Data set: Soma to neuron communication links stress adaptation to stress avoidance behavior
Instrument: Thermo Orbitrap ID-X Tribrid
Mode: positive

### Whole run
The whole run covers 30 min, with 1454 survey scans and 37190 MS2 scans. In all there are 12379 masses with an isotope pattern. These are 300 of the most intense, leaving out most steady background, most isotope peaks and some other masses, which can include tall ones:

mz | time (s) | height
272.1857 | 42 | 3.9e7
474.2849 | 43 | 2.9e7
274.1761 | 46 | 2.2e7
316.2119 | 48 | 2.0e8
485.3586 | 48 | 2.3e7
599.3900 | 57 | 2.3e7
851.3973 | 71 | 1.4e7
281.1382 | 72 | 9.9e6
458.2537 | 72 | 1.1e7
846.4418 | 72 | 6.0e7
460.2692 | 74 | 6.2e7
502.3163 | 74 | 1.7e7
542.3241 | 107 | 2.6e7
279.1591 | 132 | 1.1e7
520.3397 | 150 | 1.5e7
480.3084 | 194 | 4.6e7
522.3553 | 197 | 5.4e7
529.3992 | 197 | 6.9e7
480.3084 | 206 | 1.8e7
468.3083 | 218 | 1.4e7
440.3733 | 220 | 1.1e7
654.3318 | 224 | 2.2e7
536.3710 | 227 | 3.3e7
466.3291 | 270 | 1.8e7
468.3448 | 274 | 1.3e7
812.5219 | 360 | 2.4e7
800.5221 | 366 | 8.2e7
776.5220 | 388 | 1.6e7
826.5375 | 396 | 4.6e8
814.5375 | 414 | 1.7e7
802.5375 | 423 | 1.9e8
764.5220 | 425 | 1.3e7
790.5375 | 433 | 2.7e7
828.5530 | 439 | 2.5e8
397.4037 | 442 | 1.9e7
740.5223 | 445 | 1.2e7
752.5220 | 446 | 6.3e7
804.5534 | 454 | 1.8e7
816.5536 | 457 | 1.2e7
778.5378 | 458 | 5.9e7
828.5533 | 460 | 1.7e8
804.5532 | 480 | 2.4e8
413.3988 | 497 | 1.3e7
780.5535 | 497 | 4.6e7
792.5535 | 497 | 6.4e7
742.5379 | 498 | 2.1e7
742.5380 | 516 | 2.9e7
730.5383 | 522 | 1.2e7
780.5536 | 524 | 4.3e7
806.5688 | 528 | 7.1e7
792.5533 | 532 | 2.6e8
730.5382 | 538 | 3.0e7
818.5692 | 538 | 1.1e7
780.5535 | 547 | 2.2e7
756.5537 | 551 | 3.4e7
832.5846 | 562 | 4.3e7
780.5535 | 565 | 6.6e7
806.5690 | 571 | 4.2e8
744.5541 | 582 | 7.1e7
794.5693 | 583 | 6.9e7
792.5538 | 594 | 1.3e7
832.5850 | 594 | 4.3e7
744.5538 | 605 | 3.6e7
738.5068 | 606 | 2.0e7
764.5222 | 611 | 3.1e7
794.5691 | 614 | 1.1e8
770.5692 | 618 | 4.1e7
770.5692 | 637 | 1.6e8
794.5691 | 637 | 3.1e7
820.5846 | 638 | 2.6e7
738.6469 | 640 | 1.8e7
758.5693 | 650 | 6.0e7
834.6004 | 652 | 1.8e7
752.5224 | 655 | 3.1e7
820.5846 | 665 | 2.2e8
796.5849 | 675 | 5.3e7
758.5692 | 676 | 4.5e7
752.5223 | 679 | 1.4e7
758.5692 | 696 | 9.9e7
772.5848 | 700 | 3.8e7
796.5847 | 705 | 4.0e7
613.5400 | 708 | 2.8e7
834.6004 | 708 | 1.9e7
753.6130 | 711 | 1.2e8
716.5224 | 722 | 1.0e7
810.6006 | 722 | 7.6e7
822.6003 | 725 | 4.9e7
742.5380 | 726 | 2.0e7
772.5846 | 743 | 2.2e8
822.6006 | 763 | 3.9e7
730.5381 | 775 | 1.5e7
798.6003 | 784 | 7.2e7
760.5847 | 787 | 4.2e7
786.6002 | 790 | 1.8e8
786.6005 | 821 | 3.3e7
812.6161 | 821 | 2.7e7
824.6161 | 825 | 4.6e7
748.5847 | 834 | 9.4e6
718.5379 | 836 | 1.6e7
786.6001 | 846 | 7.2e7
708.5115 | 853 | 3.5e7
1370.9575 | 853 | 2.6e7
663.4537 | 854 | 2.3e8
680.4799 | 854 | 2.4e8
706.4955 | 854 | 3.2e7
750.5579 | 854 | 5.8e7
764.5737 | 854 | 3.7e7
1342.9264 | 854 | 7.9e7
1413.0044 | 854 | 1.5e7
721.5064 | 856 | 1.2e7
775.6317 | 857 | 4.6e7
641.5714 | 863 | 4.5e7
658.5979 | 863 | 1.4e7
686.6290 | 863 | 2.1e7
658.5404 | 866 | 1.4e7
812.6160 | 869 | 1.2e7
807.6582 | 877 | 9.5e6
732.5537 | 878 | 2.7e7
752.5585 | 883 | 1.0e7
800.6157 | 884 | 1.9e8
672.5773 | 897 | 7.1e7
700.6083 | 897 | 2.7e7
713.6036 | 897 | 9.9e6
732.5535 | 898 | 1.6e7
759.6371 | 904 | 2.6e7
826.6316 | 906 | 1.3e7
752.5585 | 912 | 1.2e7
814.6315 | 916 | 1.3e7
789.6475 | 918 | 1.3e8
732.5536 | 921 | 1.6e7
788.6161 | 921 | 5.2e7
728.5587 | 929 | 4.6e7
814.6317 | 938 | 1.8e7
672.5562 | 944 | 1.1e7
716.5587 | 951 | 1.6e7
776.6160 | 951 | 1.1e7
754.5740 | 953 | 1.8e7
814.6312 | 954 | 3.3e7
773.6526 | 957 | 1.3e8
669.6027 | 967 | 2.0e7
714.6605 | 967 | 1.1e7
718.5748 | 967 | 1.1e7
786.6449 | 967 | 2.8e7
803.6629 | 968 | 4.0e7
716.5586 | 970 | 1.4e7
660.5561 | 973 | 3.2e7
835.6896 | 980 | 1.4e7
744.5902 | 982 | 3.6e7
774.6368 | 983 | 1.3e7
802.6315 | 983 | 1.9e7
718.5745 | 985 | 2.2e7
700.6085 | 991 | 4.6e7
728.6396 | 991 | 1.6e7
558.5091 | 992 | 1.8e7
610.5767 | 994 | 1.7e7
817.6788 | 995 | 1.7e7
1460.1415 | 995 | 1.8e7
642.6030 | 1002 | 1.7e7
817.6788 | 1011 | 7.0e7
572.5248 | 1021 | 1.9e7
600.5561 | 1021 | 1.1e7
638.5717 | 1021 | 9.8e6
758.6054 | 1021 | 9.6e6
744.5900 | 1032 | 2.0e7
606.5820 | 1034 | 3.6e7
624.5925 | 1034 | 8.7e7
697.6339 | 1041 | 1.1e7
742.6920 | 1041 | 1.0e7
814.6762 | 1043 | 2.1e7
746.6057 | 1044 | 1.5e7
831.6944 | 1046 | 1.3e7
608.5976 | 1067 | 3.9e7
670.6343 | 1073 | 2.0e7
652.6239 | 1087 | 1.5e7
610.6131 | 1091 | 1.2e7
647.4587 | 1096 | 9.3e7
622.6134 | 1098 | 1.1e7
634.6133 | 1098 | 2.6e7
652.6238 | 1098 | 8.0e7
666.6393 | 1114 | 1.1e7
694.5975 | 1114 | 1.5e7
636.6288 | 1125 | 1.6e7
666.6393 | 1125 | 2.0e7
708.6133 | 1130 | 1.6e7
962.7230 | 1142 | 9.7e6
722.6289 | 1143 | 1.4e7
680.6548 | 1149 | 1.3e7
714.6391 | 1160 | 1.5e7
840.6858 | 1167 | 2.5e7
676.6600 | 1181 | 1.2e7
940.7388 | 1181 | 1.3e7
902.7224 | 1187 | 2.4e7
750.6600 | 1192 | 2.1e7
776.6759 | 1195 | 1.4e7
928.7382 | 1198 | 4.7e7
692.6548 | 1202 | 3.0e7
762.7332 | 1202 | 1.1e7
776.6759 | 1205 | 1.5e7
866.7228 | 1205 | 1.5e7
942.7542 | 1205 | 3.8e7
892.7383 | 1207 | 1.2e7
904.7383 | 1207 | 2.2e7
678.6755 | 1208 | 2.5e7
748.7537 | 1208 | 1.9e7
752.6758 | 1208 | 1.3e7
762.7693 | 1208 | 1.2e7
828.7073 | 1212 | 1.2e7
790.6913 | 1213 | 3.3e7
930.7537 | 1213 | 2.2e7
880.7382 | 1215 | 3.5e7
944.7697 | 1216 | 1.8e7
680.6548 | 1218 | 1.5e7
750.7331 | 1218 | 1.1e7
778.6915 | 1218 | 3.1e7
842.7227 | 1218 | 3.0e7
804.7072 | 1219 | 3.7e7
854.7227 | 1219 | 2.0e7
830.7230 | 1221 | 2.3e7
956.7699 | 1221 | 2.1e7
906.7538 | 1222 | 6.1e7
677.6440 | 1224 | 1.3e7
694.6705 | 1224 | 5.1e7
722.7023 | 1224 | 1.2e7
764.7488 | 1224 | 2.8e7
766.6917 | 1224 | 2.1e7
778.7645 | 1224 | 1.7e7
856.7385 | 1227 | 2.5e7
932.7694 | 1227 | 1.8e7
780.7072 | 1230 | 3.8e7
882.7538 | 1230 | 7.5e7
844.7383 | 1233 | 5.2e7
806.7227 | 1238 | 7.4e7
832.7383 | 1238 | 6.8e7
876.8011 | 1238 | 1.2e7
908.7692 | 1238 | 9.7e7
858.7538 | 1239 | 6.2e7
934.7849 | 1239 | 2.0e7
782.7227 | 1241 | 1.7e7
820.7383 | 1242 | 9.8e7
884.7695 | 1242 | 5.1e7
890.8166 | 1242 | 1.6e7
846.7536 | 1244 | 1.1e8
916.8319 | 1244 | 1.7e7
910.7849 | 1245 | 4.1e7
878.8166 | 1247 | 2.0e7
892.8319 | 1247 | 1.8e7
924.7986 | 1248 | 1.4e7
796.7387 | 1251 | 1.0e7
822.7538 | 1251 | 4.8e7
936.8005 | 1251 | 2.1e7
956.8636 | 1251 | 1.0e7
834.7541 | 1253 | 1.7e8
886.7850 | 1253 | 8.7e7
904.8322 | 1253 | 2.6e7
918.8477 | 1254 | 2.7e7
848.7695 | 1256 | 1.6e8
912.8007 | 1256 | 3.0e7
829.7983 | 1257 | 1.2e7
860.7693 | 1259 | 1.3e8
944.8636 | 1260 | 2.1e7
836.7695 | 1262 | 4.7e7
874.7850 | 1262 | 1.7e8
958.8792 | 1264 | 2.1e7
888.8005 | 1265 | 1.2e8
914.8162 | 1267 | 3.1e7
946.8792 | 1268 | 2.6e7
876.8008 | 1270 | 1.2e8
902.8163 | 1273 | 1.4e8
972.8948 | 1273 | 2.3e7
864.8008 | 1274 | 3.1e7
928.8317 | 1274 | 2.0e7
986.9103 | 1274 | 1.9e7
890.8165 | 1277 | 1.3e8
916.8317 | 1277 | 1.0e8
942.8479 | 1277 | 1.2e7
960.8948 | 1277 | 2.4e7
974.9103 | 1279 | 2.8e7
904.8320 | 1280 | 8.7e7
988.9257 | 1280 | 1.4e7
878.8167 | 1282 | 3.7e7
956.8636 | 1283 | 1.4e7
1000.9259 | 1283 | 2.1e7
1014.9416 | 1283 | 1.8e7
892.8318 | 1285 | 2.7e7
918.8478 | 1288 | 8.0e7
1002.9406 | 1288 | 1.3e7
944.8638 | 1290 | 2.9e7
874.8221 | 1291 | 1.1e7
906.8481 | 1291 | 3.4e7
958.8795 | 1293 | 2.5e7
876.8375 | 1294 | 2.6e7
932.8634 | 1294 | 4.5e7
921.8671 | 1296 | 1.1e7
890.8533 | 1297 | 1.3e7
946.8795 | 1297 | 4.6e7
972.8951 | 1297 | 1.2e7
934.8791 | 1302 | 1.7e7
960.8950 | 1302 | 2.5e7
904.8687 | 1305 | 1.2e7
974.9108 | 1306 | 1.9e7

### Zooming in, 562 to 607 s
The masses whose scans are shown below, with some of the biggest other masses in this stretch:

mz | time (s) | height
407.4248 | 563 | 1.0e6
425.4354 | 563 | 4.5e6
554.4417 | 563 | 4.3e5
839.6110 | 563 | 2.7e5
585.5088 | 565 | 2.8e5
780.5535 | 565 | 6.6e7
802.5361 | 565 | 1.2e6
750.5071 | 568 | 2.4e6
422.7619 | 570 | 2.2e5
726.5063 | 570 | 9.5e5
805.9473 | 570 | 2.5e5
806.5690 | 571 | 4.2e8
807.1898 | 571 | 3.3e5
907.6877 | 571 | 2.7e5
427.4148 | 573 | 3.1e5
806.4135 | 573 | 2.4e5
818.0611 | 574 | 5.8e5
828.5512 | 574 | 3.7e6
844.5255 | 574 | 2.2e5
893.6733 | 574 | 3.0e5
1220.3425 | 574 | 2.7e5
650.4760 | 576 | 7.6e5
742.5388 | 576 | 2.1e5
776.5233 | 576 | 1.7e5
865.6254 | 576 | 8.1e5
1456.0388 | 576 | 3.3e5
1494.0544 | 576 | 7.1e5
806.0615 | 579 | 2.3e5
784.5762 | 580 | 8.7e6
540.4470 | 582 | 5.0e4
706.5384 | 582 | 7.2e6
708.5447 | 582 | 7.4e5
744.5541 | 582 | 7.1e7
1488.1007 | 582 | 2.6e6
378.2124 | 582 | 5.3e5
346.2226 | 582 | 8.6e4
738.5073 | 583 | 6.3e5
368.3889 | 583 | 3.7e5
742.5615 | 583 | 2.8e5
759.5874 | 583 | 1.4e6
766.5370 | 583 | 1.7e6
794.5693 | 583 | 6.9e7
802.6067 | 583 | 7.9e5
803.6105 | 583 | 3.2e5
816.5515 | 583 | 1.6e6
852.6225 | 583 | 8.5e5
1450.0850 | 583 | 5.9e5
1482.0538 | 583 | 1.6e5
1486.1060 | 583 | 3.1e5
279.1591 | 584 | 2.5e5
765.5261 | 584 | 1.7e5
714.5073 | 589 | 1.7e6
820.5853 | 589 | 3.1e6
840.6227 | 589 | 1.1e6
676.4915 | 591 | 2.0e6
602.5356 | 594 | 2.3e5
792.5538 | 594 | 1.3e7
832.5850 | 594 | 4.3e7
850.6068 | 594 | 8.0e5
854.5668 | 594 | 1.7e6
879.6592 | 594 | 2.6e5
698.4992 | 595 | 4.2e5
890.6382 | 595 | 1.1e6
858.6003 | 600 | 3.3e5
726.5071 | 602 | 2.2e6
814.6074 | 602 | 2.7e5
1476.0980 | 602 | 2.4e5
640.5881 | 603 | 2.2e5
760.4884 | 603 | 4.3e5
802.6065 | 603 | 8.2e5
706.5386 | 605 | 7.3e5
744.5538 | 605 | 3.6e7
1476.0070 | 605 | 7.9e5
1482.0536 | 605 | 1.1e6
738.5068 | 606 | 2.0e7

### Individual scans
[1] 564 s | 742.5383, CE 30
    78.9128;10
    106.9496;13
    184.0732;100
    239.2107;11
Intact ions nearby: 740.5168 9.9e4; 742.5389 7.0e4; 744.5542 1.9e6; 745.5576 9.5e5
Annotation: Ion C41H77NO8P+, likely [M+H]+ of C41H76NO8P; structure open. Class: Glycerophospholipids.
Assigned peaks:
- 184.0732 C5H15NO4P+

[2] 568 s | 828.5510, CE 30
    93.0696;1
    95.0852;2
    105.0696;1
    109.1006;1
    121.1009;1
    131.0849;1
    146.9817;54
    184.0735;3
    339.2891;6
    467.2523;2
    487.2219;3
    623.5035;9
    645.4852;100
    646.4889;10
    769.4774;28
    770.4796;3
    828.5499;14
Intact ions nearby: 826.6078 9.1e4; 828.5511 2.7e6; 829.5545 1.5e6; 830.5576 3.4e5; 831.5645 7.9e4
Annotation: Ion C46H80NNaO8P+, likely [M+Na]+ of C46H80NO8P; structure open. Class: Glycerophospholipids.
Assigned peaks:
- 146.9817 C2H5NaO4P+
- 339.2891 C21H39O3+
- 623.5035 C41H67O4+
- 769.4774 C43H71NaO8P+
- 828.5499 C46H80NNaO8P+ (precursor)

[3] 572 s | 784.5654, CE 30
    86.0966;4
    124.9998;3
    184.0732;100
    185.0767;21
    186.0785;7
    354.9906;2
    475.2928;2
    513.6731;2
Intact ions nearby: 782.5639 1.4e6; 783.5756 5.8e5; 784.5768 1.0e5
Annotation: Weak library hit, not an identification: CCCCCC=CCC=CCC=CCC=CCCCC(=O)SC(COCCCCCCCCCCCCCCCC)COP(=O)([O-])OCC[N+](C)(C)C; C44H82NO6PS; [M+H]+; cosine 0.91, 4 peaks. No formula scored well.

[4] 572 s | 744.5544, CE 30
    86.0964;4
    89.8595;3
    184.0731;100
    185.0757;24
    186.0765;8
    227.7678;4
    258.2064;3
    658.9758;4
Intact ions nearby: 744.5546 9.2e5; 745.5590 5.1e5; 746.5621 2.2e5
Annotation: The ion is C41H79NO8P+. Class: Glycerophospholipids.
Assigned peaks:
- 184.0731 C5H15NO4P+

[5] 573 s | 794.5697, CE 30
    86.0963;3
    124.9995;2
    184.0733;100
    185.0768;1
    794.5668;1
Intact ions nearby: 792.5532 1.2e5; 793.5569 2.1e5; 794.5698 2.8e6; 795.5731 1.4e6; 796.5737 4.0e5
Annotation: Ion C45H81NO8P+, likely [M+H]+ of C45H80NO8P; structure open. Class: Glycerophospholipids.
Assigned peaks:
- 184.0733 C5H15NO4P+
- 794.5668 C45H81NO8P+ (precursor)

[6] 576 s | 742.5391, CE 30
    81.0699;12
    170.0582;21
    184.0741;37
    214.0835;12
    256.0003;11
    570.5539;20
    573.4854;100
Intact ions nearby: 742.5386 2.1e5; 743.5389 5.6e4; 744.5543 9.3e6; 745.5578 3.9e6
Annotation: Ion C41H77NO8P+, likely [M+H]+ of C41H76NO8P; structure open. Class: Glycerophospholipids.
Assigned peaks:
- 81.0699 C6H9+
- 170.0582 C4H13NO4P+
- 214.0835 C6H17NO5P+
- 256.0003 C9H7NO6P+
- 573.4854 C37H65O4+

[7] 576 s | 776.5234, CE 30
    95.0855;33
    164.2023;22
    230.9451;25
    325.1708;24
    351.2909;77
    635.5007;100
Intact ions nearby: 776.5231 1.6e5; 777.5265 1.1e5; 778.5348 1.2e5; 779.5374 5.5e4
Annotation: PE 39:7, C44H74NO8P, [M+H]+; phosphatidylethanolamine by its class-specific fragments.
Assigned peaks:
- 95.0855 C7H11+
- 351.2909 C25H37N+•

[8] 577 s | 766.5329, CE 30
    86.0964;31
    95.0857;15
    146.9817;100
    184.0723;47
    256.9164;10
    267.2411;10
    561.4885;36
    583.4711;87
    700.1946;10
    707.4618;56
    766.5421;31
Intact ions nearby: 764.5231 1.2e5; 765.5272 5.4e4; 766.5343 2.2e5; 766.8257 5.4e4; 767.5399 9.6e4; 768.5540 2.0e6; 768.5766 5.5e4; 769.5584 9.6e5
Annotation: Ion C41H78NNaO8P+, likely [M+Na]+ of C41H78NO8P; structure open. Class: Glycerophospholipids.
Assigned peaks:
- 86.0964 C5H12N+
- 95.0857 C7H11+
- 146.9817 C2H5NaO4P+
- 583.4711 C38H63O4+
- 707.4618 C38H69NaO8P+
- 766.5421 C41H78NNaO8P+ (precursor)

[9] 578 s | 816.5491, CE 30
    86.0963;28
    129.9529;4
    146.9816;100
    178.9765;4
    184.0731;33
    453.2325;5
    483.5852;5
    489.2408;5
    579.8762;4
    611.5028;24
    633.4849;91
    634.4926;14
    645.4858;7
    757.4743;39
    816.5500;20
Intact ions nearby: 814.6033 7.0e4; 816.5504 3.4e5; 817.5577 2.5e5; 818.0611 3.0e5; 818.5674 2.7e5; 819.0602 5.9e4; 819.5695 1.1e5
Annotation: Ion C45H80NNaO8P+, likely [M+Na]+ of C45H80NO8P; structure open. Class: Glycerophospholipids.
Assigned peaks:
- 86.0963 C5H12N+
- 146.9816 C2H5NaO4P+
- 611.5028 C40H67O4+
- 634.4926 C36H70NNaO4P+
- 757.4743 C42H71NaO8P+
- 816.5500 C45H80NNaO8P+ (precursor)

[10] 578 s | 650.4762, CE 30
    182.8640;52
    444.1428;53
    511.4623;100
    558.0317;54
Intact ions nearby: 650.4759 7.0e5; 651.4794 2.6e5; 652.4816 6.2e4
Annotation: Best ion formula, uncertain: C34H69NO8P+. This scan alone may not settle the call. Some main peaks are unassigned, so the spectrum may be mixed.

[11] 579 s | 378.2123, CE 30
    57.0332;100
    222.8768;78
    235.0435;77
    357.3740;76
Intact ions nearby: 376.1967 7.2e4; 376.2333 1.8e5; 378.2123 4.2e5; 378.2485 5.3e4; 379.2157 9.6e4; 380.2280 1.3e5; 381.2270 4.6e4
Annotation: Ion C17H32NO8+, likely [M+NH4]+ of C17H28O8; structure open. This scan alone may not settle the call.
Assigned peaks:
- 57.0332 C3H5O+
- 235.0435 C8H11O8+
Possible structures for C17H28O8 [M+NH4]+ (probability):
- C(OCC(COCC1CO1)(COCC1CO1)COCC1CO1)C1CO1 (0.34)
- CCC(=O)OCC(COC(=O)CC)(COC(=O)CC)COC(=O)CC (0.05)
- not listed (0.61)

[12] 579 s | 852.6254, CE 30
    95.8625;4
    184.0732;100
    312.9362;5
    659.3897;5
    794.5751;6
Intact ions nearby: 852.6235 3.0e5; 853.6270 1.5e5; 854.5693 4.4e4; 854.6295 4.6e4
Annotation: Best ion formula, uncertain: C47H87N3O8P+. Another ion of the same compound would help confirm this.
Assigned peaks:
- 184.0732 C5H15NO4P+

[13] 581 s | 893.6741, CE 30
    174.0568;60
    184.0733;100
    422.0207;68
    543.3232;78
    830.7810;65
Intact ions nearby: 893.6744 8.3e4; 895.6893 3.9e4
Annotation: Best ion formula, uncertain: C51H94N2O8P+.

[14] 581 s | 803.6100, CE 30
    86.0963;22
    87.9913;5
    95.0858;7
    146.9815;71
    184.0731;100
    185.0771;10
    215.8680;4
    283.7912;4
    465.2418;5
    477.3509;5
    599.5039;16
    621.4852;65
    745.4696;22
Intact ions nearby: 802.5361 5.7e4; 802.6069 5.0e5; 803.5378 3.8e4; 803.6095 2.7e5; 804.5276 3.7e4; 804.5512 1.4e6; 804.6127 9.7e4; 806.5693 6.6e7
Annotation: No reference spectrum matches. No formula scored well. Low-mass fragments fit 95.0858 C7H11+, 86.0963 C5H12N+.

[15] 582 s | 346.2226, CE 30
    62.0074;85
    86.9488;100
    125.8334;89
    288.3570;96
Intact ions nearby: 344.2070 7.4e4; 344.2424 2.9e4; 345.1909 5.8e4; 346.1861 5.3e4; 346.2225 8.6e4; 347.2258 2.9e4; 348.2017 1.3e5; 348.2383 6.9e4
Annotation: Best ion formula, uncertain: C17H32NO6+. This scan alone may not settle the call. Some main peaks are unassigned, so the spectrum may be mixed.

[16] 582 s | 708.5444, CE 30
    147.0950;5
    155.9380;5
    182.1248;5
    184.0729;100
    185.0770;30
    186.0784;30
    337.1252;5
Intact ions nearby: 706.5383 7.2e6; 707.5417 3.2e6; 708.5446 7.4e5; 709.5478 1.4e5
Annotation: Tentatively the lipid PC 30:0 (C38H76NO8P, [M+H]+). What was isolated is the M+2 isotope of that ion.

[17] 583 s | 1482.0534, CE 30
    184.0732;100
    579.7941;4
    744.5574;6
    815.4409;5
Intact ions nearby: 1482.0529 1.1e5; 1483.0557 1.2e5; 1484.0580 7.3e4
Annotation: Tentatively the lipid PC 32:2 (C40H76NO8P, [2M+Na]+). Another ion of the same compound would help confirm this.

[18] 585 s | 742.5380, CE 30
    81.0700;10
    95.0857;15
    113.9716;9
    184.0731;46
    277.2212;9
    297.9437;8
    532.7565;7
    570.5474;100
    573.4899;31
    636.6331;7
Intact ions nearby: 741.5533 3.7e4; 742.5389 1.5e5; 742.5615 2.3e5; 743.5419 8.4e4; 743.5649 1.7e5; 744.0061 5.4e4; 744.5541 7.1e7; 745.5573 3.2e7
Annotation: Best ion formula, uncertain: C41H77NO8P+. The spectrum may be mixed.

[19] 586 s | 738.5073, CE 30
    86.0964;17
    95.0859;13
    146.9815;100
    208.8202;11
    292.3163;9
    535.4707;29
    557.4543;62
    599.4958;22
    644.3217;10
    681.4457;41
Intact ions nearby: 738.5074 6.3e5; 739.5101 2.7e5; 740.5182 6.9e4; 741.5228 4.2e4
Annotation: The ion is C41H73NO8P+. This scan alone may not settle the call.

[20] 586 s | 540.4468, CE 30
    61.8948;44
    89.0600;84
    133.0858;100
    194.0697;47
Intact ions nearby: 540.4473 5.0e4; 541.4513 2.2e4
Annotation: Ion C28H62NO8+, likely [M+NH4]+ of C28H58O8; structure open.
Possible structures for C28H58O8 [M+NH4]+ (probability):
- CCCCCCCCCCCCCCOCCOCCOCCOCCOCCOCCOCCO (0.29)
- CCCCCCCCOCCOCCOCCOCCOCCOCCOCCOCCCCCC (0.04)
- CCCCCCCCOCC(O)COCCOCCOCCOCC(O)COCCCCCCCC (0.04)
- CCCCCCCOCCOCCOCCOCCOCCOCCOCCOCCCCCCC (0.04)
- not listed (0.59)

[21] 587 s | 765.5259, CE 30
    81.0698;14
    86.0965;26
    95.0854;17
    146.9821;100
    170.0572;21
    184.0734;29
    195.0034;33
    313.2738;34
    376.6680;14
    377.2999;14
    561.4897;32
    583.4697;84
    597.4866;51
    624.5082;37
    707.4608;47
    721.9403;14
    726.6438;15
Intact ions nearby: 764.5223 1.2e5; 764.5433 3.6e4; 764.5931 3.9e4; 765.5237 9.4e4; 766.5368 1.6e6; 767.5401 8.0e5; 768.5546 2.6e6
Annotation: Best ion formula, uncertain: C43H75NO8P+. Class: Glycerophospholipids. What was isolated is the M+1 isotope of that ion.

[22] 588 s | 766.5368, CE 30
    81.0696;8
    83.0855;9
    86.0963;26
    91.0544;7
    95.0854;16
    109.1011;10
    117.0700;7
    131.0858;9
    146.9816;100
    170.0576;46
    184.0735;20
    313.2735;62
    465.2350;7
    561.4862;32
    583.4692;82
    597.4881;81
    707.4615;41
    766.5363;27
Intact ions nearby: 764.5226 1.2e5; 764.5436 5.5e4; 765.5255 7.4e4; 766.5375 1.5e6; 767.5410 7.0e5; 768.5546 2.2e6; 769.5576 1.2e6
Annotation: Best ion formula, uncertain: C41H78NNaO8P+.
Assigned peaks:
- 81.0696 C6H9+
- 83.0855 C6H11+
- 86.0963 C5H12N+
- 91.0544 C7H7+
- 95.0854 C7H11+
- 109.1011 C8H13+
- 117.0700 C9H9+
- 131.0858 C10H11+
- 146.9816 C2H5NaO4P+
- 313.2735 C19H37O3+
- 561.4862 C36H65O4+
- 597.4881 C39H65O4+
- 707.4615 C38H69NaO8P+
- 766.5363 C41H78NNaO8P+ (precursor)

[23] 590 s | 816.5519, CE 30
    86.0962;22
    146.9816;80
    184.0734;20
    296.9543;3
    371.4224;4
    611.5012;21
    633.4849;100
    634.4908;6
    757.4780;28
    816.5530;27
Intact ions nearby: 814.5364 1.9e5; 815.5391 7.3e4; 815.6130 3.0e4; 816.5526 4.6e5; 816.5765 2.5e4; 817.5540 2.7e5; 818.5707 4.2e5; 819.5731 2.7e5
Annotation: Ion C45H80NNaO8P+, likely [M+Na]+ of C45H80NO8P; structure open.
Assigned peaks:
- 86.0962 C5H12N+
- 146.9816 C2H5NaO4P+
- 757.4780 C42H71NaO8P+
- 816.5530 C45H80NNaO8P+ (precursor)

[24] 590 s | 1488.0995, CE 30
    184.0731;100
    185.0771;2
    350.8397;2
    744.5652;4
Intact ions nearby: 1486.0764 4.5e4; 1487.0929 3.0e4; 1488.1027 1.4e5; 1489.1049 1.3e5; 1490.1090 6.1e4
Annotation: Best ion formula, uncertain: C82H157N2O16P2+.
Assigned peaks:
- 184.0731 C5H15NO4P+

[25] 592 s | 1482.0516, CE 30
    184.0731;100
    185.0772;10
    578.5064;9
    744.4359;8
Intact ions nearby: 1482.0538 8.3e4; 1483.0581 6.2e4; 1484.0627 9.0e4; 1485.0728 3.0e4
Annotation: Tentatively the lipid PC 32:2 (C40H76NO8P, [2M+Na]+). Another ion of the same compound would help confirm this.

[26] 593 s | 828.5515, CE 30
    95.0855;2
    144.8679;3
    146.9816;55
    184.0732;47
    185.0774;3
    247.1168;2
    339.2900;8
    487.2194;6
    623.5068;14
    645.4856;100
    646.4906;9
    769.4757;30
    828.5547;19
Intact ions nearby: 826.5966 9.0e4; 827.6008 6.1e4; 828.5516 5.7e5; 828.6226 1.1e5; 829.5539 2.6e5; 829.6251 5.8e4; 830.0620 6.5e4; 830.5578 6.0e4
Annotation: Tentatively the lipid PC 38:6 (C46H80NO8P, [M+Na]+).
Assigned peaks:
- 146.9816 C2H5NaO4P+
- 769.4757 C43H71NaO8P+
- 828.5547 C46H80NNaO8P+ (precursor)

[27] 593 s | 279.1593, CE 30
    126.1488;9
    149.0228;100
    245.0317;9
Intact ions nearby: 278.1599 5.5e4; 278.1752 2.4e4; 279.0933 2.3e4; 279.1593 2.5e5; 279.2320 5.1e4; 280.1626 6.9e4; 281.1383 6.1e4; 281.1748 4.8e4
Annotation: Best ion formula, uncertain: C16H23O4+. Class: Benzene and substituted derivatives.
Assigned peaks:
- 149.0228 C8H5O3+
Possible structures for C16H22O4 [M+H]+ (probability):
- Dibutyl phthalate, CCCCOC(=O)c1ccccc1C(=O)OCCCC (0.26)
- Diisobutyl phthalate, CC(C)COC(=O)c1ccccc1C(=O)OCC(C)C (0.06)
- Octyl hydrogen phthalate, CCCCCCCCOC(=O)c1ccccc1C(=O)O (0.05)
- MEHP, CCCCC(CC)COC(=O)c1ccccc1C(=O)O (0.04)
- not listed (0.59)

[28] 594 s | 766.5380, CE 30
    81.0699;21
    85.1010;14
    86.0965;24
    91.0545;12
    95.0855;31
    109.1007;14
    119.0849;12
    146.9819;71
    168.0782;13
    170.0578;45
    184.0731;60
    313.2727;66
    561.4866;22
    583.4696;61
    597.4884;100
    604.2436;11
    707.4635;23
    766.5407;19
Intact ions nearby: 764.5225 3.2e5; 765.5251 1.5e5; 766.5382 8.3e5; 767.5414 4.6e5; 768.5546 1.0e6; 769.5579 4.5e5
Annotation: Best ion formula, uncertain: C41H78NNaO8P+.
Assigned peaks:
- 81.0699 C6H9+
- 85.1010 C6H13+
- 86.0965 C5H12N+
- 91.0545 C7H7+
- 95.0855 C7H11+
- 109.1007 C8H13+
- 119.0849 C9H11+
- 146.9819 C2H5NaO4P+
- 313.2727 C19H37O3+
- 561.4866 C36H65O4+
- 597.4884 C39H65O4+
- 766.5407 C41H78NNaO8P+ (precursor)

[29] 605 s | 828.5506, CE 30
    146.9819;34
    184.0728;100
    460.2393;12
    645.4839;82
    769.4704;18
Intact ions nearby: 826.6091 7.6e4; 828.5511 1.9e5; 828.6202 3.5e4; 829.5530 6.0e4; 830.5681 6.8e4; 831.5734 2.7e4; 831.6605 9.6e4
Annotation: Best ion formula, uncertain: C46H80NNaO8P+.
Assigned peaks:
- 146.9819 C2H5NaO4P+

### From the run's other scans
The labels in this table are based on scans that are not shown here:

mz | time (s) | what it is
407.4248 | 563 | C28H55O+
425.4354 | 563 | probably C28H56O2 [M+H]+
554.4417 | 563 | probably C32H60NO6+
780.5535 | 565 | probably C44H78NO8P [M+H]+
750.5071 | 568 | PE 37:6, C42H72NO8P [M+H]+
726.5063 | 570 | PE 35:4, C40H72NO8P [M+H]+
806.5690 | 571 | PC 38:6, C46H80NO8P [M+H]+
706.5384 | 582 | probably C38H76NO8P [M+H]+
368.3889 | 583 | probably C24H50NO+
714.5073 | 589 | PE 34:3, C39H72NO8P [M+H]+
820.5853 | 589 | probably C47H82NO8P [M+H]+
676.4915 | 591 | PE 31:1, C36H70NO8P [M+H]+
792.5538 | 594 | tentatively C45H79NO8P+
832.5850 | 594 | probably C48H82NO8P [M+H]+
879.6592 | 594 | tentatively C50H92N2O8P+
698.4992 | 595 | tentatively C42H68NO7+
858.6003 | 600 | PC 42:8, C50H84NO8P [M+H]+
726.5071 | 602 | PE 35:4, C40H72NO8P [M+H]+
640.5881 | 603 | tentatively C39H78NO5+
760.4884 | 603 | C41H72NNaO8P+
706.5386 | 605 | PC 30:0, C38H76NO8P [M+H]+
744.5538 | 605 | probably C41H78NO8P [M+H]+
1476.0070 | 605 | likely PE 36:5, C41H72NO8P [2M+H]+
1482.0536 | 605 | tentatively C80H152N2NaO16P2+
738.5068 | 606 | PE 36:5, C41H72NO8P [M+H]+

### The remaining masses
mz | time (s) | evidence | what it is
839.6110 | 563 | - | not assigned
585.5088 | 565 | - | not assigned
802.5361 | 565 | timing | probably [M+Na]+ of the molecule that gives 780.5535 (C44H78NO8P)
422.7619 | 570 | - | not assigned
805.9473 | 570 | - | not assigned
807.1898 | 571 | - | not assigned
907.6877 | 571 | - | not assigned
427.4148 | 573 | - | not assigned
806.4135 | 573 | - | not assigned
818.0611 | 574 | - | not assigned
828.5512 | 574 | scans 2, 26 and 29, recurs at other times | tentatively PC 38:6, C46H80NO8P [M+Na]+ (perhaps background, or a peak's tail)
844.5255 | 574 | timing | probably [M+K]+ of the molecule that gives 806.5690 (PC 38:6)
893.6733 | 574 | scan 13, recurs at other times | tentatively C51H94N2O8P+ (perhaps background, or a peak's tail)
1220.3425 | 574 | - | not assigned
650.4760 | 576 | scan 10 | tentatively C34H69NO8P+ (the spectrum may be mixed)
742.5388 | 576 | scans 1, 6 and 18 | probably C41H76NO8P [M+H]+
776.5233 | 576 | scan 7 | PE 39:7, C44H74NO8P [M+H]+
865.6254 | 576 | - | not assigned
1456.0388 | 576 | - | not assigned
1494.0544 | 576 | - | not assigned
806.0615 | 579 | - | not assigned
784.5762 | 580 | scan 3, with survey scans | probably an isotope peak of 782.5695
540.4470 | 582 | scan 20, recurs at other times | probably C28H58O8 [M+NH4]+ (perhaps background, or a peak's tail)
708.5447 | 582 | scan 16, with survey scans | probably an isotope peak of 706.5384
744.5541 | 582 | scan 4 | C41H79NO8P+
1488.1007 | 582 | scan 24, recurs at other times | tentatively C82H157N2O16P2+ (perhaps background, or a peak's tail)
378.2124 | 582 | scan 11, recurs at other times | probably C17H28O8 [M+NH4]+ (perhaps background, or a peak's tail)
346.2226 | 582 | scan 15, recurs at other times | tentatively C17H32NO6+ (the spectrum may be mixed) (perhaps background, or a peak's tail)
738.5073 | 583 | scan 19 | probably C41H73NO8P+
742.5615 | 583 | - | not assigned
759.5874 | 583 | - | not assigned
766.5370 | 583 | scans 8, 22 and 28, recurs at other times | probably C41H78NO8P [M+Na]+ (perhaps background, or a peak's tail)
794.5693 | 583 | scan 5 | probably C45H80NO8P [M+H]+
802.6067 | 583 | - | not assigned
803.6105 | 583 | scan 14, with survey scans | probably an isotope peak of 802.6067
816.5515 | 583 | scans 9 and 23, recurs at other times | probably C45H80NO8P [M+Na]+ (perhaps background, or a peak's tail)
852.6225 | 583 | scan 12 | tentatively C47H87N3O8P+
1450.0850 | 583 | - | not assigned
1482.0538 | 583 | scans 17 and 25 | tentatively PC 32:2, C40H76NO8P [2M+Na]+
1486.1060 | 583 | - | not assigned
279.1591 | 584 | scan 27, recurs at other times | tentatively C16H23O4+ (perhaps background, or a peak's tail)
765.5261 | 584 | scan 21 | perhaps an isotope peak of C43H75NO8P+
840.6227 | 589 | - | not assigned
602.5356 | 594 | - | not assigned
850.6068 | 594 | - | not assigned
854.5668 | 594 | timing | probably [M+Na]+ of the molecule that gives 832.5850 (C48H82NO8P)
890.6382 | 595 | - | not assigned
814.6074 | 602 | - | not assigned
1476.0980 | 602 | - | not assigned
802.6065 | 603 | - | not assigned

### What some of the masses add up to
- At 565 s, 2 masses probably come from one molecule, C44H78NO8P: 780.5535 [M+H]+ and 802.5361 [M+Na]+.
- At 571 s, 2 masses probably come from one molecule, PC 38:6 (C46H80NO8P): 806.5690 [M+H]+ and 844.5255 [M+K]+.
- At 594 s, 2 masses probably come from one molecule, C48H82NO8P: 832.5850 [M+H]+ and 854.5668 [M+Na]+.